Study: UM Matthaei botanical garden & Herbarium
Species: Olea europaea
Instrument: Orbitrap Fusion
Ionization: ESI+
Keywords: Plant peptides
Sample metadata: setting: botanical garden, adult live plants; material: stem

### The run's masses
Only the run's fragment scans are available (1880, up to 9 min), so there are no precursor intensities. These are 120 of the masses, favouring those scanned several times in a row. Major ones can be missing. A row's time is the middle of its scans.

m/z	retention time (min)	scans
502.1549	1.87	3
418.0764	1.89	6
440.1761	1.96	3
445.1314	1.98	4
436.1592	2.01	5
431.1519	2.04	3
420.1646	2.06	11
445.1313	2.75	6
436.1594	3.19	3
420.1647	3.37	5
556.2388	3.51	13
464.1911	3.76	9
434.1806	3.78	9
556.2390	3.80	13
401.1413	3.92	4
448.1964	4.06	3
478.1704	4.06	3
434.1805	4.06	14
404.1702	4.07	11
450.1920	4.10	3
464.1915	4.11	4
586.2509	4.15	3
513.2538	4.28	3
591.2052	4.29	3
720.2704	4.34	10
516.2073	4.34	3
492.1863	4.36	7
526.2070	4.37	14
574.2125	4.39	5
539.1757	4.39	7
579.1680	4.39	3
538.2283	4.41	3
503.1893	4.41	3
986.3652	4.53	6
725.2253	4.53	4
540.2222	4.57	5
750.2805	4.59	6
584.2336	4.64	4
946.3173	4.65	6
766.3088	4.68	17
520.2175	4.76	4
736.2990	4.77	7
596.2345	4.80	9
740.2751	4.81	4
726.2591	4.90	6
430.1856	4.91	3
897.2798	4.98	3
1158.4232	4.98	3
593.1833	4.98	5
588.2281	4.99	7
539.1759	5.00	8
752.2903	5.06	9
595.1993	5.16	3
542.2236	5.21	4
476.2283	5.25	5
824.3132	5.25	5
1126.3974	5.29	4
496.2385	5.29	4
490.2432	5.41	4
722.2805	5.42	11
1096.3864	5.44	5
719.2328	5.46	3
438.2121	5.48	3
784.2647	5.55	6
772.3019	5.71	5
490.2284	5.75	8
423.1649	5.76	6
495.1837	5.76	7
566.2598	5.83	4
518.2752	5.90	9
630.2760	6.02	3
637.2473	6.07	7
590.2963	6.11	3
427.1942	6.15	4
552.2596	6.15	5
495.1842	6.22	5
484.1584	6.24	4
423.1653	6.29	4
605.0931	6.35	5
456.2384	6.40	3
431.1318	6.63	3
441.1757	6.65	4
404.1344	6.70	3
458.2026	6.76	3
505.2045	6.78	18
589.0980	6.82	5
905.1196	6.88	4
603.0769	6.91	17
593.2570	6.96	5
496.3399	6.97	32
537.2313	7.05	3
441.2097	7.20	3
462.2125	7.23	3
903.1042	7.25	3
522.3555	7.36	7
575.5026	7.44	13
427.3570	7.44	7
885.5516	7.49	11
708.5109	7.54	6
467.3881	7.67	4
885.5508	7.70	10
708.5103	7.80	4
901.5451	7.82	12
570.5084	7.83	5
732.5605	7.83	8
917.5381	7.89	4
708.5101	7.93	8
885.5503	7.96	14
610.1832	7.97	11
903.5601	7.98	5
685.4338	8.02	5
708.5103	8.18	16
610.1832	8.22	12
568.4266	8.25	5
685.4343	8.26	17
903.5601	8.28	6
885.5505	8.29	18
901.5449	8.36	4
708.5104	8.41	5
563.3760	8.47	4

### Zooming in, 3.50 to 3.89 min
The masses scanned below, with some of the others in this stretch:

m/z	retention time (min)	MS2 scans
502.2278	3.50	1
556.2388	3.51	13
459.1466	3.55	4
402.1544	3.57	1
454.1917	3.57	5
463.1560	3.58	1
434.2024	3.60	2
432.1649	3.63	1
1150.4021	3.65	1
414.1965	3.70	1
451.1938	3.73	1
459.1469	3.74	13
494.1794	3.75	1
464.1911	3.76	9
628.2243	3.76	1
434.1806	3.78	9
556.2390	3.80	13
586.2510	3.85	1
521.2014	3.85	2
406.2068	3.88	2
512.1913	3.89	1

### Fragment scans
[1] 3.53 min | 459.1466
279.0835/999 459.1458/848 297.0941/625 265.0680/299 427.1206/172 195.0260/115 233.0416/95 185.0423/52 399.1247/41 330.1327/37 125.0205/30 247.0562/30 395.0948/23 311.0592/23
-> Likely formula C18H28O12 ([M+Na]+, ion C18H28NaO12+). Likely class: Prenol lipids.
Fragment ions:
- 185.0423 = C6H10NaO5+
- 195.0260 = C7H8NaO5+
- 233.0416 = C10H10NaO5+
- 265.0680 = C11H14NaO6+
- 279.0835 = C12H16NaO6+
- 297.0941 = C12H18NaO7+
- 399.1247 = C16H24NaO10+ loss of C2H4O2
- 427.1206 = C17H24NaO11+ loss of CH4O
- 459.1458 = C18H28NaO12+ (precursor)

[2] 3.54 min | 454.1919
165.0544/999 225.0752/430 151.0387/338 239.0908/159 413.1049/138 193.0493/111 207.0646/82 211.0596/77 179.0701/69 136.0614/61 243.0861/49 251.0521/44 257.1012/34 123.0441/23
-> Likely formula C18H28O12 ([M+NH4]+, ion C18H32NO12+). Likely class: Prenol lipids.
Possible structures for C18H28O12 [M+NH4]+ (probability):
- Alpigenoside, COC(=O)CC1C(C(=O)OC)=COC(OC2OC(CO)C(O)C(O)C2O)C1C(C)O 0.15
- COC1OC(OC2OC(CO)C(O)C(O)C2O)C2C(=C1OC(C)=O)CC(O)C2(C)O 0.07
- none of these 0.78
Fragment ions:
- 151.0387 = C8H7O3+
- 165.0544 = C9H9O3+
- 179.0701 = C10H11O3+
- 193.0493 = C10H9O4+
- 207.0646 = C11H11O4+
- 211.0596 = C10H11O5+
- 225.0752 = C11H13O5+
- 239.0908 = C12H15O5+
- 243.0861 = C11H15O6+

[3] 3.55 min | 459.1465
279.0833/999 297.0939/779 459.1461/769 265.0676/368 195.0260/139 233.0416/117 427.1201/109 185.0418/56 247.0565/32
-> Likely formula C18H28O12 ([M+Na]+, ion C18H28NaO12+). Likely class: Prenol lipids.
Fragment ions:
- 185.0418 = C6H10NaO5+
- 195.0260 = C7H8NaO5+
- 233.0416 = C10H10NaO5+
- 265.0676 = C11H14NaO6+
- 279.0833 = C12H16NaO6+
- 297.0939 = C12H18NaO7+
- 427.1201 = C17H24NaO11+ loss of CH4O
- 459.1461 = C18H28NaO12+ (precursor)

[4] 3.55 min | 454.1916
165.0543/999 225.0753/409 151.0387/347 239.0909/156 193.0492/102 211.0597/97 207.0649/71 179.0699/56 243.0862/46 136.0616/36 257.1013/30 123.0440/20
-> Likely formula C18H28O12 ([M+NH4]+, ion C18H32NO12+). Likely class: Prenol lipids.
Possible structures for C18H28O12 [M+NH4]+ (probability):
- Alpigenoside, COC(=O)CC1C(C(=O)OC)=COC(OC2OC(CO)C(O)C(O)C2O)C1C(C)O 0.15
- COC1OC(OC2OC(CO)C(O)C(O)C2O)C2C(=C1OC(C)=O)CC(O)C2(C)O 0.07
- none of these 0.78
Fragment ions:
- 151.0387 = C8H7O3+
- 165.0543 = C9H9O3+
- 179.0699 = C10H11O3+
- 193.0492 = C10H9O4+
- 207.0649 = C11H11O4+
- 211.0597 = C10H11O5+
- 225.0753 = C11H13O5+
- 239.0909 = C12H15O5+
- 243.0862 = C11H15O6+

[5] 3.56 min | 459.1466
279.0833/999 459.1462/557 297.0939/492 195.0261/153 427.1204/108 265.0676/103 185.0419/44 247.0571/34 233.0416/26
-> Likely formula C18H28O12 ([M+Na]+, ion C18H28NaO12+). Likely class: Prenol lipids.
Possible structures for C18H28O12 [M+Na]+ (probability):
- COC1OC(OC2OC(CO)C(O)C(O)C2O)C2C(=C1OC(C)=O)CC(O)C2(C)O 0.09
- C=CC1C(OC2OC(CO)C(O)C(O)C2O)OC=C(C(=O)OC)C1(O)C(OC)OC (in silico) 0.04
- none of these 0.87
Fragment ions:
- 185.0419 = C6H10NaO5+
- 195.0261 = C7H8NaO5+
- 265.0676 = C11H14NaO6+
- 279.0833 = C12H16NaO6+
- 297.0939 = C12H18NaO7+
- 427.1204 = C17H24NaO11+ loss of CH4O
- 459.1462 = C18H28NaO12+ (precursor)

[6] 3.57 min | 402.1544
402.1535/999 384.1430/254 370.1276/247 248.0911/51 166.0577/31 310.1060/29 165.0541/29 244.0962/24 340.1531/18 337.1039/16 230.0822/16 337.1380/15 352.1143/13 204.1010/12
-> Best ion formula, uncertain: C21H24NO7+.
Fragment ions:
- 165.0541 = C9H9O3+
- 204.1010 = C12H14NO2+
- 244.0962 = C14H14NO3+
- 248.0911 = C13H14NO4+
- 310.1060 = C18H16NO4+ loss of C3H8O3
- 340.1531 = C20H22NO4+ loss of CH2O3
- 370.1276 = C20H20NO6+ loss of CH4O
- 384.1430 = C21H22NO6+ loss of H2O
- 402.1535 = C21H24NO7+ (precursor)

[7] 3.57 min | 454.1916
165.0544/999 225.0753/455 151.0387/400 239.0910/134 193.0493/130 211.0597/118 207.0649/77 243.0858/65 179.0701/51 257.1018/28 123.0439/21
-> Likely formula C18H28O12 ([M+NH4]+, ion C18H32NO12+). Likely class: Prenol lipids.
Possible structures for C18H28O12 [M+NH4]+ (probability):
- Alpigenoside, COC(=O)CC1C(C(=O)OC)=COC(OC2OC(CO)C(O)C(O)C2O)C1C(C)O 0.15
- COC1OC(OC2OC(CO)C(O)C(O)C2O)C2C(=C1OC(C)=O)CC(O)C2(C)O 0.07
- none of these 0.78
Fragment ions:
- 151.0387 = C8H7O3+
- 165.0544 = C9H9O3+
- 179.0701 = C10H11O3+
- 193.0493 = C10H9O4+
- 207.0649 = C11H11O4+
- 211.0597 = C10H11O5+
- 225.0753 = C11H13O5+
- 239.0910 = C12H15O5+
- 243.0858 = C11H15O6+

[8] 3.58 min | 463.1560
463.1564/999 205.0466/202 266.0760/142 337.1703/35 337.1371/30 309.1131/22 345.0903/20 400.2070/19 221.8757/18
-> [M+Na]+ of C21H28O10; best candidate, uncertain: COc1cc(C(O)C(CO)Oc2c(OC)cc(C(O)C(O)CO)cc2OC)ccc1O. A better scan would help confirm this.
Possible structures for C21H28O10 [M+Na]+ (probability):
- COc1cc(C(O)C(CO)Oc2c(OC)cc(C(O)C(O)CO)cc2OC)ccc1O 0.52
- none of these 0.48
Fragment ions:
- 205.0466 = C9H10NaO4+
- 266.0760 = C11H15NaO6+•
- 463.1564 = C21H28NaO10+ (precursor)

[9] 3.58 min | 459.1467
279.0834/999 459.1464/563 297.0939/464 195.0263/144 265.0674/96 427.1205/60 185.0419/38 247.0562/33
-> Likely formula C18H28O12 ([M+Na]+, ion C18H28NaO12+). Likely class: Prenol lipids.
Possible structures for C18H28O12 [M+Na]+ (probability):
- COC1OC(OC2OC(CO)C(O)C(O)C2O)C2C(=C1OC(C)=O)CC(O)C2(C)O 0.09
- C=CC1C(OC2OC(CO)C(O)C(O)C2O)OC=C(C(=O)OC)C1(O)C(OC)OC (in silico) 0.04
- none of these 0.87
Fragment ions:
- 195.0263 = C7H8NaO5+
- 265.0674 = C11H14NaO6+
- 279.0834 = C12H16NaO6+
- 297.0939 = C12H18NaO7+
- 427.1205 = C17H24NaO11+ loss of CH4O
- 459.1464 = C18H28NaO12+ (precursor)

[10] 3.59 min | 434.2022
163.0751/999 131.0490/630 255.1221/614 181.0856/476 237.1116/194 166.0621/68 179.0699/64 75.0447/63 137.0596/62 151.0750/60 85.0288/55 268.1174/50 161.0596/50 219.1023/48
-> Tentatively COc1cc(C=CCO)ccc1OC(CO)COC1OC(CO)C(O)C(O)C1O or a related isomer (C19H28O10, [M+NH4]+).
Possible structures for C19H28O10 [M+NH4]+ (probability):
- COc1cc(C=CCO)ccc1OC(CO)COC1OC(CO)C(O)C(O)C1O 0.28
- COc1cc(C=CCOC(CO)COC2OC(CO)C(O)C(O)C2O)ccc1O 0.13
- none of these 0.59
Fragment ions:
- 75.0447 = C3H7O2+
- 85.0288 = C4H5O2+
- 131.0490 = C9H7O+
- 137.0596 = C8H9O2+
- 151.0750 = C9H11O2+
- 161.0596 = C10H9O2+
- 163.0751 = C10H11O2+
- 179.0699 = C10H11O3+
- 181.0856 = C10H13O3+
- 237.1116 = C13H17O4+
- 255.1221 = C13H19O5+
- 268.1174 = C13H18NO5+

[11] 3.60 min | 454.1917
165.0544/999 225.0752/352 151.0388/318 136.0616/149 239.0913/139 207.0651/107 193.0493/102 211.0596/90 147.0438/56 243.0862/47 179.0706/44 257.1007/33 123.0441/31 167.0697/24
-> Likely formula C18H28O12 ([M+NH4]+, ion C18H32NO12+). Likely class: Prenol lipids.
Possible structures for C18H28O12 [M+NH4]+ (probability):
- Alpigenoside, COC(=O)CC1C(C(=O)OC)=COC(OC2OC(CO)C(O)C(O)C2O)C1C(C)O 0.15
- COC1OC(OC2OC(CO)C(O)C(O)C2O)C2C(=C1OC(C)=O)CC(O)C2(C)O 0.07
- none of these 0.78
Fragment ions:
- 147.0438 = C9H7O2+
- 151.0388 = C8H7O3+
- 165.0544 = C9H9O3+
- 179.0706 = C10H11O3+
- 193.0493 = C10H9O4+
- 207.0651 = C11H11O4+
- 211.0596 = C10H11O5+
- 225.0752 = C11H13O5+
- 239.0913 = C12H15O5+
- 243.0862 = C11H15O6+

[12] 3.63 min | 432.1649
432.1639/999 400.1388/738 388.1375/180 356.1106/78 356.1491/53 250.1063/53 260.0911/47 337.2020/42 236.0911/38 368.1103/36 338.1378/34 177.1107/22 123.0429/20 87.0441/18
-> Best ion formula, uncertain: C22H26NO8+.
Fragment ions:
- 236.0911 = C12H14NO4+
- 250.1063 = C13H16NO4+
- 260.0911 = C14H14NO4+
- 338.1378 = C20H20NO4+ loss of C2H6O4
- 356.1491 = C20H22NO5+ loss of C2H4O3
- 388.1375 = C20H22NO7+ loss of C2H4O
- 400.1388 = C21H22NO7+ loss of CH4O
- 432.1639 = C22H26NO8+ (precursor)

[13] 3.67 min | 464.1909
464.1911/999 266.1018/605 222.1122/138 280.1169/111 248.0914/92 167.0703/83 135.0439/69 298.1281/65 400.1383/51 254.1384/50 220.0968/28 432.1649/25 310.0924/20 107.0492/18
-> Likely formula C23H29NO9 ([M+H]+, ion C23H30NO9+). A better scan would help confirm this.
Fragment ions:
- 135.0439 = C8H7O2+
- 167.0703 = C9H11O3+
- 220.0968 = C12H14NO3+
- 222.1122 = C12H16NO3+
- 248.0914 = C13H14NO4+
- 254.1384 = C13H20NO4+
- 266.1018 = C13H16NO5+
- 280.1169 = C14H18NO5+
- 298.1281 = C14H20NO6+
- 400.1383 = C21H22NO7+
- 432.1649 = C22H26NO8+ loss of CH4O
- 464.1911 = C23H30NO9+ (precursor)

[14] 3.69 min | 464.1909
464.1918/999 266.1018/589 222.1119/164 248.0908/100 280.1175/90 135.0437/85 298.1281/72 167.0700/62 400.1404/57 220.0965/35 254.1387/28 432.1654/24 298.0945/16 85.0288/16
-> Likely formula C23H29NO9 ([M+H]+, ion C23H30NO9+). A better scan would help confirm this.
Fragment ions:
- 135.0437 = C8H7O2+
- 167.0700 = C9H11O3+
- 220.0965 = C12H14NO3+
- 222.1119 = C12H16NO3+
- 248.0908 = C13H14NO4+
- 254.1387 = C13H20NO4+
- 266.1018 = C13H16NO5+
- 280.1175 = C14H18NO5+
- 298.1281 = C14H20NO6+
- 432.1654 = C22H26NO8+ loss of CH4O
- 464.1918 = C23H30NO9+ (precursor)

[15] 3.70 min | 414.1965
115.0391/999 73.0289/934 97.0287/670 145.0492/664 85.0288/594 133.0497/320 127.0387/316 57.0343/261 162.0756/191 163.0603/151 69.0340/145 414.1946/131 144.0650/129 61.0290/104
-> Likely formula C16H28O11 ([M+NH4]+, ion C16H32NO11+). Likely class: Fatty Acyls.
Possible structures for C16H28O11 [M+NH4]+ (probability):
- CC(C)CC(=O)OC1OC(COC2OCC(O)C(O)C2O)C(O)C(O)C1O (in silico) 0.13
- CCC(C)C(=O)OC1OC(COC2OCC(O)C(O)C2O)C(O)C(O)C1O 0.06
- none of these 0.81
Fragment ions:
- 57.0343 = C3H5O+
- 61.0290 = C2H5O2+
- 69.0340 = C4H5O+
- 73.0289 = C3H5O2+
- 85.0288 = C4H5O2+
- 97.0287 = C5H5O2+
- 115.0391 = C5H7O3+
- 127.0387 = C6H7O3+
- 133.0497 = C5H9O4+
- 145.0492 = C6H9O4+
- 162.0756 = C6H12NO4+
- 163.0603 = C6H11O5+
- 414.1946 = C16H32NO11+ (precursor)

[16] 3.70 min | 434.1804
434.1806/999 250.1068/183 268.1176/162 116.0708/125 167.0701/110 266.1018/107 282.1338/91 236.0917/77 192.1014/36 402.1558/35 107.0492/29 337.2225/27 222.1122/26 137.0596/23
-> Best ion formula, uncertain: C22H28NO8+.
Fragment ions:
- 107.0492 = C7H7O+
- 116.0708 = C5H10NO2+
- 137.0596 = C8H9O2+
- 167.0701 = C9H11O3+
- 192.1014 = C11H14NO2+
- 222.1122 = C12H16NO3+
- 236.0917 = C12H14NO4+
- 250.1068 = C13H16NO4+
- 266.1018 = C13H16NO5+
- 268.1176 = C13H18NO5+
- 282.1338 = C14H20NO5+
- 434.1806 = C22H28NO8+ (precursor)

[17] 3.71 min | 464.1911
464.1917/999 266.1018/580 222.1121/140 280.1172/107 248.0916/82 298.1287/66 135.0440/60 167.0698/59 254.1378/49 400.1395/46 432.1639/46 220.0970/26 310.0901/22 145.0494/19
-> Likely formula C23H29NO9 ([M+H]+, ion C23H30NO9+). Likely class: Isoquinolines and derivatives. A better scan would help confirm this.
Fragment ions:
- 135.0440 = C8H7O2+
- 167.0698 = C9H11O3+
- 220.0970 = C12H14NO3+
- 222.1121 = C12H16NO3+
- 248.0916 = C13H14NO4+
- 254.1378 = C13H20NO4+
- 266.1018 = C13H16NO5+
- 280.1172 = C14H18NO5+
- 298.1287 = C14H20NO6+
- 400.1395 = C21H22NO7+
- 432.1639 = C22H26NO8+ loss of CH4O
- 464.1917 = C23H30NO9+ (precursor)

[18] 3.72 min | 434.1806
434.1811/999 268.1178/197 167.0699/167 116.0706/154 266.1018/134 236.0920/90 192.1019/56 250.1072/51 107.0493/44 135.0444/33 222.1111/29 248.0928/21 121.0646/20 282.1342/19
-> Best ion formula, uncertain: C22H28NO8+.
Fragment ions:
- 107.0493 = C7H7O+
- 116.0706 = C5H10NO2+
- 121.0646 = C8H9O+
- 135.0444 = C8H7O2+
- 167.0699 = C9H11O3+
- 192.1019 = C11H14NO2+
- 236.0920 = C12H14NO4+
- 250.1072 = C13H16NO4+
- 266.1018 = C13H16NO5+
- 268.1178 = C13H18NO5+
- 282.1342 = C14H20NO5+
- 434.1811 = C22H28NO8+ (precursor)

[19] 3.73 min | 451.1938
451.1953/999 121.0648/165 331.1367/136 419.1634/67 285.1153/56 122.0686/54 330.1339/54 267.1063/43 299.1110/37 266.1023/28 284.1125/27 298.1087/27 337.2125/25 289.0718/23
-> Fragments with one fitting formula: 121.0648 C8H9O+.

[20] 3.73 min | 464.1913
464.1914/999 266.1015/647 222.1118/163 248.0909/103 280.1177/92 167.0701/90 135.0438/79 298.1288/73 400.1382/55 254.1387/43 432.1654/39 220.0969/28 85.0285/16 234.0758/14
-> Best ion formula, uncertain: C23H30NO9+. A better scan would help confirm this.
Fragment ions:
- 135.0438 = C8H7O2+
- 167.0701 = C9H11O3+
- 220.0969 = C12H14NO3+
- 222.1118 = C12H16NO3+
- 248.0909 = C13H14NO4+
- 254.1387 = C13H20NO4+
- 266.1015 = C13H16NO5+
- 280.1177 = C14H18NO5+
- 298.1288 = C14H20NO6+
- 400.1382 = C21H22NO7+
- 432.1654 = C22H26NO8+ loss of CH4O
- 464.1914 = C23H30NO9+ (precursor)

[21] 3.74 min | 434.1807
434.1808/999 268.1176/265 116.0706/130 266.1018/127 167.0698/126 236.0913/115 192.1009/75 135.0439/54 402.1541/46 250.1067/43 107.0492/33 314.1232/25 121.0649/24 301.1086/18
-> Best ion formula, uncertain: C22H28NO8+.
Fragment ions:
- 107.0492 = C7H7O+
- 116.0706 = C5H10NO2+
- 121.0649 = C8H9O+
- 135.0439 = C8H7O2+
- 167.0698 = C9H11O3+
- 192.1009 = C11H14NO2+
- 236.0913 = C12H14NO4+
- 250.1067 = C13H16NO4+
- 266.1018 = C13H16NO5+
- 268.1176 = C13H18NO5+
- 314.1232 = C14H20NO7+
- 402.1541 = C21H24NO7+ loss of CH4O
- 434.1808 = C22H28NO8+ (precursor)

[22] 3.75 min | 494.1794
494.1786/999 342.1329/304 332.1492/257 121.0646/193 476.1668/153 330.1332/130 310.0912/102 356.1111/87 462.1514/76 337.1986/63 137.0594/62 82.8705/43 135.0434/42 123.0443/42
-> Fragments with one fitting formula: 123.0443 C7H7O2+, 121.0646 C8H9O+.

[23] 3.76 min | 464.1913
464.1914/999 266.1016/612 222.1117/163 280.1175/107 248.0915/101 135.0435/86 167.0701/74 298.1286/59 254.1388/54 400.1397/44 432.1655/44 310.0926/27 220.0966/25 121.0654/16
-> Best ion formula, uncertain: C23H30NO9+. A better scan would help confirm this.
Fragment ions:
- 135.0435 = C8H7O2+
- 167.0701 = C9H11O3+
- 220.0966 = C12H14NO3+
- 222.1117 = C12H16NO3+
- 248.0915 = C13H14NO4+
- 254.1388 = C13H20NO4+
- 266.1016 = C13H16NO5+
- 280.1175 = C14H18NO5+
- 298.1286 = C14H20NO6+
- 310.0926 = C14H16NO7+
- 400.1397 = C21H22NO7+
- 432.1655 = C22H26NO8+ loss of CH4O
- 464.1914 = C23H30NO9+ (precursor)

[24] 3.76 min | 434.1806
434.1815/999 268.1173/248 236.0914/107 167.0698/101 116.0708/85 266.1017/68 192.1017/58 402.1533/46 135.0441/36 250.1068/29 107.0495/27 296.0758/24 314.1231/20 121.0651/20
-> Best ion formula, uncertain: C22H28NO8+.
Fragment ions:
- 107.0495 = C7H7O+
- 116.0708 = C5H10NO2+
- 121.0651 = C8H9O+
- 135.0441 = C8H7O2+
- 167.0698 = C9H11O3+
- 192.1017 = C11H14NO2+
- 236.0914 = C12H14NO4+
- 250.1068 = C13H16NO4+
- 266.1017 = C13H16NO5+
- 268.1173 = C13H18NO5+
- 296.0758 = C13H14NO7+
- 314.1231 = C14H20NO7+
- 402.1533 = C21H24NO7+ loss of CH4O
- 434.1815 = C22H28NO8+ (precursor)

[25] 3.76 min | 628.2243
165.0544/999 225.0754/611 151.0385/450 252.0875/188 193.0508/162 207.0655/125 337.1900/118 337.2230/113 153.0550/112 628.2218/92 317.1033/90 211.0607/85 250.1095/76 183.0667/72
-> Best ion formula, uncertain: C28H38NO15+.
Possible structures for C28H34O15 [M+NH4]+ (probability):
- C#CCOC(=O)CC1C(C(=O)OC)=COC(OC2OC(COC(C)=O)C(OC(C)=O)C(OC(C)=O)C2OC(C)=O)C1=CC 0.12
- none of these 0.88
Fragment ions:
- 151.0385 = C8H7O3+
- 153.0550 = C8H9O3+
- 165.0544 = C9H9O3+
- 207.0655 = C11H11O4+
- 211.0607 = C10H11O5+
- 225.0754 = C11H13O5+
- 337.2230 = C19H31NO4+•
- 628.2218 = C28H38NO15+ (precursor)

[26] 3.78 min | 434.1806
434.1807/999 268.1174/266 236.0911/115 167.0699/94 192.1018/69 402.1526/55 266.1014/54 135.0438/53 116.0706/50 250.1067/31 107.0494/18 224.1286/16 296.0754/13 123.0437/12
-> Best ion formula, uncertain: C22H28NO8+.
Fragment ions:
- 107.0494 = C7H7O+
- 116.0706 = C5H10NO2+
- 123.0437 = C7H7O2+
- 135.0438 = C8H7O2+
- 167.0699 = C9H11O3+
- 192.1018 = C11H14NO2+
- 224.1286 = C12H18NO3+
- 236.0911 = C12H14NO4+
- 250.1067 = C13H16NO4+
- 266.1014 = C13H16NO5+
- 268.1174 = C13H18NO5+
- 296.0754 = C13H14NO7+
- 402.1526 = C21H24NO7+ loss of CH4O
- 434.1807 = C22H28NO8+ (precursor)

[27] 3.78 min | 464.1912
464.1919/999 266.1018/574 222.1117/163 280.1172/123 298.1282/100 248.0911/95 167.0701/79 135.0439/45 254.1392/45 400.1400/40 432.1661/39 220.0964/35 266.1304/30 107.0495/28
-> Best ion formula, uncertain: C23H30NO9+. A better scan would help confirm this.
Fragment ions:
- 107.0495 = C7H7O+
- 135.0439 = C8H7O2+
- 167.0701 = C9H11O3+
- 220.0964 = C12H14NO3+
- 222.1117 = C12H16NO3+
- 248.0911 = C13H14NO4+
- 254.1392 = C13H20NO4+
- 266.1018 = C13H16NO5+
- 280.1172 = C14H18NO5+
- 298.1282 = C14H20NO6+
- 400.1400 = C21H22NO7+
- 432.1661 = C22H26NO8+ loss of CH4O
- 464.1919 = C23H30NO9+ (precursor)

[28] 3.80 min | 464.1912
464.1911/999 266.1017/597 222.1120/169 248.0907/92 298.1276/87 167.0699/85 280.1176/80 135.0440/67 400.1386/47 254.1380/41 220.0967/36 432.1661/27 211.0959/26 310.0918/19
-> Best ion formula, uncertain: C23H30NO9+. A better scan would help confirm this.
Fragment ions:
- 135.0440 = C8H7O2+
- 167.0699 = C9H11O3+
- 211.0959 = C11H15O4+
- 220.0967 = C12H14NO3+
- 222.1120 = C12H16NO3+
- 248.0907 = C13H14NO4+
- 254.1380 = C13H20NO4+
- 266.1017 = C13H16NO5+
- 280.1176 = C14H18NO5+
- 298.1276 = C14H20NO6+
- 400.1386 = C21H22NO7+
- 432.1661 = C22H26NO8+ loss of CH4O
- 464.1911 = C23H30NO9+ (precursor)

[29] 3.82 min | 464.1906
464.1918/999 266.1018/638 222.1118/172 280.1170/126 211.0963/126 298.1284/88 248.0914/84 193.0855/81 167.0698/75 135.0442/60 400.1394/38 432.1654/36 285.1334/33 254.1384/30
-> Likely formula C23H29NO9 ([M+H]+, ion C23H30NO9+). A better scan would help confirm this.
Fragment ions:
- 135.0442 = C8H7O2+
- 167.0698 = C9H11O3+
- 193.0855 = C11H13O3+
- 211.0963 = C11H15O4+
- 222.1118 = C12H16NO3+
- 248.0914 = C13H14NO4+
- 254.1384 = C13H20NO4+
- 266.1018 = C13H16NO5+
- 280.1170 = C14H18NO5+
- 285.1334 = C14H21O6+
- 298.1284 = C14H20NO6+
- 400.1394 = C21H22NO7+
- 432.1654 = C22H26NO8+ loss of CH4O
- 464.1918 = C23H30NO9+ (precursor)

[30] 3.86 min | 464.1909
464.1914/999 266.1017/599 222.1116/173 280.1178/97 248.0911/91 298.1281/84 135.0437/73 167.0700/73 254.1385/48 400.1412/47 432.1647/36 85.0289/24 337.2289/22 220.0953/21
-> Composition C23H30NO9+; not identified further. A better scan would help confirm this.
Fragment ions:
- 135.0437 = C8H7O2+
- 167.0700 = C9H11O3+
- 222.1116 = C12H16NO3+
- 248.0911 = C13H14NO4+
- 254.1385 = C13H20NO4+
- 266.1017 = C13H16NO5+
- 280.1178 = C14H18NO5+
- 298.1281 = C14H20NO6+
- 432.1647 = C22H26NO8+ loss of CH4O
- 464.1914 = C23H30NO9+ (precursor)

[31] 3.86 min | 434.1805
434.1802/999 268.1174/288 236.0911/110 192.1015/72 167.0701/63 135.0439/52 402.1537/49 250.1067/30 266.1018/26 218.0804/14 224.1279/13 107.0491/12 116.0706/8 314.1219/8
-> Best ion formula, uncertain: C22H28NO8+.
Fragment ions:
- 107.0491 = C7H7O+
- 135.0439 = C8H7O2+
- 167.0701 = C9H11O3+
- 192.1015 = C11H14NO2+
- 218.0804 = C12H12NO3+
- 224.1279 = C12H18NO3+
- 236.0911 = C12H14NO4+
- 250.1067 = C13H16NO4+
- 266.1018 = C13H16NO5+
- 268.1174 = C13H18NO5+
- 402.1537 = C21H24NO7+ loss of CH4O
- 434.1802 = C22H28NO8+ (precursor)

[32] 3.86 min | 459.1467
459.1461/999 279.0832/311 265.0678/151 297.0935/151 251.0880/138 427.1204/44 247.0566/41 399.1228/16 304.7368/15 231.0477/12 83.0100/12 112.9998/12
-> Likely formula C18H28O12 ([M+Na]+, ion C18H28NaO12+). Likely class: Prenol lipids.
Fragment ions:
- 247.0566 = C11H12NaO5+
- 251.0880 = C11H16NaO5+
- 265.0678 = C11H14NaO6+
- 279.0832 = C12H16NaO6+
- 297.0935 = C12H18NaO7+
- 427.1204 = C17H24NaO11+ loss of CH4O
- 459.1461 = C18H28NaO12+ (precursor)

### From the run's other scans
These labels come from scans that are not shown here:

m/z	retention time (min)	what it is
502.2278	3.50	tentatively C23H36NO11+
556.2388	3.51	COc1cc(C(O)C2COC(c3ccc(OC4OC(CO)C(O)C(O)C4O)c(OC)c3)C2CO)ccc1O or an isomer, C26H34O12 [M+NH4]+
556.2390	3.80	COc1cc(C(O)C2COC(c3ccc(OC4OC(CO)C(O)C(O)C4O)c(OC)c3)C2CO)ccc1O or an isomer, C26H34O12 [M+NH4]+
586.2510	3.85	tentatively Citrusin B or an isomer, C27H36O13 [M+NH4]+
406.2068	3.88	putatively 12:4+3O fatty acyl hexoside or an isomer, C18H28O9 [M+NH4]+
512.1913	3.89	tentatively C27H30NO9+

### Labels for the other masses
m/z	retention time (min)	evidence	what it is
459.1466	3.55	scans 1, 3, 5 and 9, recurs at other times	probably C18H28O12 [M+Na]+ (perhaps background, or a peak's tail)
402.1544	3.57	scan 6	tentatively C21H24NO7+
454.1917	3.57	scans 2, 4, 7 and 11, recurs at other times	probably C18H28O12 [M+NH4]+ (perhaps background, or a peak's tail)
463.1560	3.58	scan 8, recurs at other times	tentatively COc1cc(C(O)C(CO)Oc2c(OC)cc(C(O)C(O)CO)cc2OC)ccc1O, C21H28O10 [M+Na]+ (perhaps background, or a peak's tail)
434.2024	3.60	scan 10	tentatively COc1cc(C=CCO)ccc1OC(CO)COC1OC(CO)C(O)C(O)C1O or an isomer, C19H28O10 [M+NH4]+
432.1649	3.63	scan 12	tentatively C22H26NO8+
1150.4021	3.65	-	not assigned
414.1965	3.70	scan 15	probably C16H28O11 [M+NH4]+
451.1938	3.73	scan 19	not assigned
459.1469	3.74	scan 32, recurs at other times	probably C18H28O12 [M+Na]+ (perhaps background, or a peak's tail)
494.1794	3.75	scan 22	not assigned
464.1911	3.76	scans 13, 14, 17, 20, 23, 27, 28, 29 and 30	probably C23H29NO9 [M+H]+
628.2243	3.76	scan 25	tentatively C28H38NO15+
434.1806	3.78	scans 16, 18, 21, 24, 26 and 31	tentatively C22H28NO8+
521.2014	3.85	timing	probably [M+H-H2O]+ of the molecule that gives 556.2390 (C26H34O12)

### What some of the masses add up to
- At 3.80 min, 2 masses probably come from one molecule, COc1cc(C(O)C2COC(c3ccc(OC4OC(CO)C(O)C(O)C4O)c(OC)c3)C2CO)ccc1O or an isomer (C26H34O12): 556.2390 [M+NH4]+ and 521.2014 [M+H-H2O]+.